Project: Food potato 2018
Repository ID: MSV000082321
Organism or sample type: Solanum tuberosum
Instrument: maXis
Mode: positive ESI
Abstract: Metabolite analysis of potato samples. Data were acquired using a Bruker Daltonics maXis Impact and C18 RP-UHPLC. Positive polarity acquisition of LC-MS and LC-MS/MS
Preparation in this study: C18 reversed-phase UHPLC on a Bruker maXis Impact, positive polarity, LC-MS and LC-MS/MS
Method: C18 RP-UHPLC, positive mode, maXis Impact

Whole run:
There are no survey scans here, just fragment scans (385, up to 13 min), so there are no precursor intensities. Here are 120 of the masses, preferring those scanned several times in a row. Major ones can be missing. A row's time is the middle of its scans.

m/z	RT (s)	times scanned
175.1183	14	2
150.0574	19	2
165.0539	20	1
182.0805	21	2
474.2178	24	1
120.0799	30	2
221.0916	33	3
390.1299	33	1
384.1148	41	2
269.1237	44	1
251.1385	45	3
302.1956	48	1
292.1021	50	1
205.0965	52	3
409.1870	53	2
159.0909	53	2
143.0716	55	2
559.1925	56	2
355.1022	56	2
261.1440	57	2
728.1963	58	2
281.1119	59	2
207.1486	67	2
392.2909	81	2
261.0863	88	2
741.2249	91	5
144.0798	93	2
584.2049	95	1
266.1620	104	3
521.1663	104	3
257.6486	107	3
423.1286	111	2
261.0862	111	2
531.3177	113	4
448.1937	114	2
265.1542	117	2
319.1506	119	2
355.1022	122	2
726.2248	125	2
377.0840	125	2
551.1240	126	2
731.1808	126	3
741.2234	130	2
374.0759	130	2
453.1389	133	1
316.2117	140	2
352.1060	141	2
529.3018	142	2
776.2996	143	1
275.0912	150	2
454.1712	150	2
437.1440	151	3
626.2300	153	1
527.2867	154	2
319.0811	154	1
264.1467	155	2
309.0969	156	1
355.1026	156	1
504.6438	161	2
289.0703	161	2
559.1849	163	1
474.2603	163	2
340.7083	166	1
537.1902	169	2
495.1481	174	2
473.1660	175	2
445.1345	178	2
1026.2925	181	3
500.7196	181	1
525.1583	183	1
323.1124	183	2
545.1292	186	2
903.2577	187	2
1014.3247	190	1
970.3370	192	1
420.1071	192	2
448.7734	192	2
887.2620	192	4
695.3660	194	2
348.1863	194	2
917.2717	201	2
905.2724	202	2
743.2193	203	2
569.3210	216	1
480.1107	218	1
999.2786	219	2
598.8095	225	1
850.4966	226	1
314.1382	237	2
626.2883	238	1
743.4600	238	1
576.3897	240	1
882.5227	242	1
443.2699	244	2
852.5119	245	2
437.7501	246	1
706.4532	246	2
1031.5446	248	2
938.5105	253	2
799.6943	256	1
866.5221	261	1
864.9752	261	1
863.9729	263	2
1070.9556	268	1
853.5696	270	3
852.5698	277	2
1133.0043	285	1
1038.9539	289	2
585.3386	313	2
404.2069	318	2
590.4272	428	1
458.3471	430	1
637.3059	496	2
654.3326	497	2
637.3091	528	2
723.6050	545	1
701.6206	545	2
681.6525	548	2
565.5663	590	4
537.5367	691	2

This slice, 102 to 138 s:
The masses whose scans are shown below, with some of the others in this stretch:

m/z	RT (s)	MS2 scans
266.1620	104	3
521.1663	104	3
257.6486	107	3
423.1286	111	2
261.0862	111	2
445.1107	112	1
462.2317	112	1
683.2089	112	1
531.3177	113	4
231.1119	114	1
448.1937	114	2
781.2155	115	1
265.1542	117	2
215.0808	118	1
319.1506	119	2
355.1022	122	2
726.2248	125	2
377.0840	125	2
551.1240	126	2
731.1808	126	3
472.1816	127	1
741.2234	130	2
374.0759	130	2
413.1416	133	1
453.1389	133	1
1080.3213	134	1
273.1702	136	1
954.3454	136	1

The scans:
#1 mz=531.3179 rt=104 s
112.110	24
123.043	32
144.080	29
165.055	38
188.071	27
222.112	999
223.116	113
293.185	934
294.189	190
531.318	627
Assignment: [M+H]+ of C28H42N4O6, probably Kukoamine A, O=C(CCc1ccc(O)c(O)c1)NCCCNCCCCNCCCNC(=O)CCc1ccc(O)c(O)c1. Confidence 0.79. Class: Phenols.
Peak formulas, by exact mass:
222.112: C12H16NO3+
293.185: C16H25N2O3+
531.318: precursor
Possible structures for C28H42N4O6 [M+H]+ (probability):
Kukoamine A, O=C(CCc1ccc(O)c(O)c1)NCCCNCCCCNCCCNC(=O)CCc1ccc(O)c(O)c1: 79%
Kukoamine B, NCCCN(CCCCNCCCNC(=O)CCc1ccc(O)c(O)c1)C(=O)CCc1ccc(O)c(O)c1: 14%
none of these: 7%

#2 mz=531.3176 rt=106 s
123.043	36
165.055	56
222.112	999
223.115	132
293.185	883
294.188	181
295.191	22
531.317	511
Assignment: [M+H]+ of C28H42N4O6, probably Kukoamine A, O=C(CCc1ccc(O)c(O)c1)NCCCNCCCCNCCCNC(=O)CCc1ccc(O)c(O)c1. Confidence 0.80. Class: Phenols.
Peak formulas, by exact mass:
165.055: C9H9O3+
222.112: C12H16NO3+
293.185: C16H25N2O3+
531.317: precursor
Possible structures for C28H42N4O6 [M+H]+ (probability):
Kukoamine A, O=C(CCc1ccc(O)c(O)c1)NCCCNCCCCNCCCNC(=O)CCc1ccc(O)c(O)c1: 80%
Kukoamine B, NCCCN(CCCCNCCCNC(=O)CCc1ccc(O)c(O)c1)C(=O)CCc1ccc(O)c(O)c1: 14%
none of these: 6%

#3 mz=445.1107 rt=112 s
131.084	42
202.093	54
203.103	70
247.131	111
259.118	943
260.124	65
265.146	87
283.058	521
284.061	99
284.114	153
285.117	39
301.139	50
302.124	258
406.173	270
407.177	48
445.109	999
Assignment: Best ion formula, uncertain: C20H22NaO10+. Confidence 0.66.
Peak formulas, by exact mass:
203.103: C11H16NaO2+
259.118: C12H19O6+
445.109: precursor

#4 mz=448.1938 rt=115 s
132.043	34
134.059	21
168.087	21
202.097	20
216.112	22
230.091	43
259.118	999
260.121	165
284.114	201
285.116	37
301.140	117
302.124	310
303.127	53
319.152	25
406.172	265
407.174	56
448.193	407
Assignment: Tentatively NC1=NC2NCC(CNc3ccc(C(=O)NC(CCC(=O)O)C(=O)O)cc3)NC2C(=O)N1 (C19H25N7O6, [M+H]+). Confidence 0.59. Class: Carboxylic acids and derivatives.
Peak formulas, by exact mass:
230.091: C12H12N3O2+
302.124: C14H16N5O3+
406.172: C18H24N5O6+ (loss of CH2N2)
448.193: precursor
Possible structures for C19H25N7O6 [M+H]+ (probability):
NC1=NC2NCC(CNc3ccc(C(=O)NC(CCC(=O)O)C(=O)O)cc3)NC2C(=O)N1: 59%
none of these: 41%

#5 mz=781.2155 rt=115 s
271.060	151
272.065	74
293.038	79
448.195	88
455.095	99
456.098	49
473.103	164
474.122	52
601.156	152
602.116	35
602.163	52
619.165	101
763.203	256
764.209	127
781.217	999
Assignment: Likely formula C33H42O20 ([M+Na]+, ion C33H42NaO20+). Confidence 0.87.
Peak formulas, by exact mass:
271.060: C15H11O5+
763.203: C33H40NaO19+ (loss of H2O)
781.217: precursor

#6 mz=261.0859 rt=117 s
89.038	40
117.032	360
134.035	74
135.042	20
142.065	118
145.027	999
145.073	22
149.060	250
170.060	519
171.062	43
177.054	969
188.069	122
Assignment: Likely formula C13H12N2O4 ([M+H]+, ion C13H13N2O4+). Confidence 0.87. Class: Cinnamic acids and derivatives.
Peak formulas, by exact mass:
117.032: C8H5O+
142.065: C10H8N+
145.027: C9H5O2+
149.060: C9H9O2+
170.060: C11H8NO+ (loss of C2H5NO3)
177.054: C10H9O3+ (loss of C3H4N2O)
188.069: C11H10NO2+ (loss of C2H3NO2)
Possible structures for C13H12N2O4 [M+H]+ (probability):
COc1cc(C=CC(=O)Nc2cnoc2)ccc1O (in silico): 9%
COc1cc(C=CC(=O)Nc2ccon2)ccc1O (in silico): 8%
none of these: 83%

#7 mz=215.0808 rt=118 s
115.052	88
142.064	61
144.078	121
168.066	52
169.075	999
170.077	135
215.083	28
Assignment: Likely formula C12H10N2O2 ([M+H]+, ion C12H11N2O2+). Confidence 0.83.
Peak formulas, by exact mass:
142.064: C10H8N+ (loss of C2H3NO2)
169.075: C11H9N2+ (loss of CH2O2)
215.083: precursor
Possible structures for C12H10N2O2 [M+H]+ (probability):
4,9-dihydro-3H-pyrido[3,4-b]indole-3-carboxylic acid, O=C(O)C1Cc2c([nH]c3ccccc23)C=N1: 32%
none of these: 68%

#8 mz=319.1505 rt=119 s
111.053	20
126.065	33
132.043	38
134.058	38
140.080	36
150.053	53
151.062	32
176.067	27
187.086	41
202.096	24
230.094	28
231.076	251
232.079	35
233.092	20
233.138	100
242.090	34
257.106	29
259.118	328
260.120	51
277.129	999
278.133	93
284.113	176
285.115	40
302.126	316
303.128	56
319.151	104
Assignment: Best ion formula, uncertain: C14H19N6O3+. Confidence 0.77.
Peak formulas, by exact mass:
187.086: C11H11N2O+
231.076: C12H11N2O3+ (loss of C2H8N4)
233.138: C12H17N4O+ (loss of C2H2N2O2)
259.118: C13H15N4O2+ (loss of CH4N2O)
277.129: C13H17N4O3+ (loss of CH2N2)
284.113: C14H14N5O2+ (loss of H2O + NH3)
302.126: C14H16N5O3+ (loss of NH3)
319.151: precursor

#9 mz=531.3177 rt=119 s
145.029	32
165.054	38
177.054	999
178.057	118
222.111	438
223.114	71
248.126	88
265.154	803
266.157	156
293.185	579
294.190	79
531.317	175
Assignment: [M+H]+ of C28H42N4O6, probably Kukoamine A, O=C(CCc1ccc(O)c(O)c1)NCCCNCCCCNCCCNC(=O)CCc1ccc(O)c(O)c1. Confidence 0.71. Class: Phenols.
Peak formulas, by exact mass:
177.054: C10H9O3+
222.111: C12H16NO3+
248.126: C14H18NO3+
265.154: C14H21N2O3+
293.185: C16H25N2O3+
531.317: precursor
Possible structures for C28H42N4O6 [M+H]+ (probability):
Kukoamine A, O=C(CCc1ccc(O)c(O)c1)NCCCNCCCCNCCCNC(=O)CCc1ccc(O)c(O)c1: 71%
Kukoamine B, NCCCN(CCCCNCCCNC(=O)CCc1ccc(O)c(O)c1)C(=O)CCc1ccc(O)c(O)c1: 17%
none of these: 12%

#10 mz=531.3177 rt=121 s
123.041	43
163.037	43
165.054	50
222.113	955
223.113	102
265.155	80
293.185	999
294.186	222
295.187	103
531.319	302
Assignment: [M+H]+ of C28H42N4O6, probably Kukoamine A, O=C(CCc1ccc(O)c(O)c1)NCCCNCCCCNCCCNC(=O)CCc1ccc(O)c(O)c1. Confidence 0.82. Class: Phenols.
Peak formulas, by exact mass:
165.054: C9H9O3+
293.185: C16H25N2O3+
531.319: precursor
Possible structures for C28H42N4O6 [M+H]+ (probability):
Kukoamine A, O=C(CCc1ccc(O)c(O)c1)NCCCNCCCCNCCCNC(=O)CCc1ccc(O)c(O)c1: 82%
Kukoamine B, NCCCN(CCCCNCCCNC(=O)CCc1ccc(O)c(O)c1)C(=O)CCc1ccc(O)c(O)c1: 14%
none of these: 4%

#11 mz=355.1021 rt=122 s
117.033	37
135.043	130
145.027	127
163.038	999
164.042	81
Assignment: [M+H]+, C16H18O9, O=C(C=Cc1ccc(O)c(O)c1)OC1CC(O)(C(=O)O)CC(O)C1O, Chlorogenic Acid [level 2] Could also be Cryptochlorogenic acid (O=C(C=Cc1ccc(O)c(O)c1)OC1C(O)CC(O)(C(=O)O)CC1O). Compound class: Organic oxygen compounds / Organooxygen compounds.
Peak formulas, by exact mass:
117.033: C8H5O+
135.043: C8H7O2+
145.027: C9H5O2+
163.038: C9H7O3+

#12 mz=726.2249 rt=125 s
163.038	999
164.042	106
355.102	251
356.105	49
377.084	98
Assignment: Elutes with scan 11, and together they fit one molecule, C16H18O9, as [M+H]+ there and [2M+NH4]+ here. [2M+NH4]+ of C16H18O9; a weak lead is Chlorogenic Acid, O=C(C=Cc1ccc(O)c(O)c1)OC1CC(O)(C(=O)O)CC(O)C1O or something close to it. Another ion of the same compound would help confirm this. Confidence 0.58.
Peak formulas, by exact mass:
163.038: C9H7O3+
355.102: C16H19O9+
377.084: C18H17O9+

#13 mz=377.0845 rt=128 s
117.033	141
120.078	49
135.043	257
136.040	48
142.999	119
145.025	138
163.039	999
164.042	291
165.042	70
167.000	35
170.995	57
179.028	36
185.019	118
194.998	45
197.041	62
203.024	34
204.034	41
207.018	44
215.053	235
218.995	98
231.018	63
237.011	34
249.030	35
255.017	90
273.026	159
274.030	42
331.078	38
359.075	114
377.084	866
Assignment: Elutes with scan 11, and together they fit one molecule, C16H18O9, as [M+H]+ there and [M+Na]+ here. Tentatively Chlorogenic Acid, O=C(C=Cc1ccc(O)c(O)c1)OC1CC(O)(C(=O)O)CC(O)C1O (C16H18O9, [M+Na]+). Confidence 0.55.
Peak formulas, by exact mass:
117.033: C8H5O+
135.043: C8H7O2+
145.025: C7H6NaO2+
163.039: C9H7O3+
185.019: C9H6NaO3+
197.041: C7H10NaO5+
377.084: precursor
Possible structures for C16H18O9 [M+Na]+ (probability):
Chlorogenic Acid, O=C(C=Cc1ccc(O)c(O)c1)OC1CC(O)(C(=O)O)CC(O)C1O: 55%
Cryptochlorogenic acid, O=C(C=Cc1ccc(O)c(O)c1)OC1C(O)CC(O)(C(=O)O)CC1O: 13%
1-Caffeoylquinic acid, O=C(C=Cc1ccc(O)c(O)c1)OC1(C(=O)O)CC(O)C(O)C(O)C1: 5%
none of these: 27%

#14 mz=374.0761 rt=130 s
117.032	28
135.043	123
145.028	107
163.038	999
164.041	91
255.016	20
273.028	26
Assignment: Formula candidates: C20H12N3O5+ 0.12. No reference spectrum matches.

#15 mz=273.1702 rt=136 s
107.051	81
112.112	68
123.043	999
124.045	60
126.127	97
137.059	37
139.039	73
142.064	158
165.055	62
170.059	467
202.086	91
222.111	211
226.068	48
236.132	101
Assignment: Formula candidates: C15H21N4O+ 0.60. The first would be C15H20N4O as [M+H]+. If C15H21N4O+: fragment formulas: 170.059 C11H8NO+, 142.064 C10H8N+, 126.127 C8H16N+, 112.112 C7H14N+. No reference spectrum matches.

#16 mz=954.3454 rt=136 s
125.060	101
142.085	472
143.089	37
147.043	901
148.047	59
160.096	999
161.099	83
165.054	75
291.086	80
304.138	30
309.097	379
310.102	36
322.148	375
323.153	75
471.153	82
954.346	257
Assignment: Best ion formula, uncertain: C40H60NO25+. Confidence 0.57.
Peak formulas, by exact mass:
125.060: C7H9O2+
142.085: C7H12NO2+
147.043: C9H7O2+
160.096: C7H14NO3+
165.054: C9H9O3+
291.086: C15H15O6+
309.097: C15H17O7+
322.148: C13H24NO8+
954.346: precursor

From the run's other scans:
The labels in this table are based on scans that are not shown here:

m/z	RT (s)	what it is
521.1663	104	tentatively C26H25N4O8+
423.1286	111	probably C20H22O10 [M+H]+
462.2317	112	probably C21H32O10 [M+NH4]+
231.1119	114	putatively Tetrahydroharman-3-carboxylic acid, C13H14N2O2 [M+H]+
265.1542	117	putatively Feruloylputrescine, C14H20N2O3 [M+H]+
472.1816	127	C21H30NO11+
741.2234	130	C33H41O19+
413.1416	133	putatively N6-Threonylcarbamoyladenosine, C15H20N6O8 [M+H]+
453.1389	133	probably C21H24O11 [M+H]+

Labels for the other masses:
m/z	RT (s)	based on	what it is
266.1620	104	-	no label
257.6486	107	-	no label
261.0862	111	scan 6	probably C13H12N2O4 [M+H]+
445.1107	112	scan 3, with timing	probably [M+Na]+ of the molecule that gives 423.1286 (C20H22O10)
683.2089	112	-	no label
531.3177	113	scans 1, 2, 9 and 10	likely Kukoamine A, C28H42N4O6 [M+H]+
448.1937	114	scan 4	tentatively NC1=NC2NCC(CNc3ccc(C(=O)NC(CCC(=O)O)C(=O)O)cc3)NC2C(=O)N1, C19H25N7O6 [M+H]+
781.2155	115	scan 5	probably C33H42O20 [M+Na]+
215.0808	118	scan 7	probably C12H10N2O2 [M+H]+
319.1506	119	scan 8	tentatively C14H19N6O3+
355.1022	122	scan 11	putatively Chlorogenic Acid or an isomer, C16H18O9 [M+H]+
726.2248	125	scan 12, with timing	probably [2M+NH4]+ of the molecule that gives 355.1022 (putatively Chlorogenic Acid or an isomer)
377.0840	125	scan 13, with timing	probably [M+Na]+ of the molecule that gives 355.1022 (putatively Chlorogenic Acid or an isomer)
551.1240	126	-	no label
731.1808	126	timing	probably [2M+Na]+ of the molecule that gives 355.1022 (putatively Chlorogenic Acid or an isomer)
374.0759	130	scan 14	no label
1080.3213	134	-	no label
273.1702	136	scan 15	no label
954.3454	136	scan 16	tentatively C40H60NO25+

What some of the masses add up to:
- At 111 s, 2 masses probably come from one molecule, C20H22O10: 423.1286 [M+H]+ and 445.1107 [M+Na]+.
- At 122 s, 4 masses probably come from one molecule, putatively Chlorogenic Acid or an isomer (C16H18O9): 355.1022 [M+H]+, 377.0840 [M+Na]+, 731.1808 [2M+Na]+ and 726.2248 [2M+NH4]+.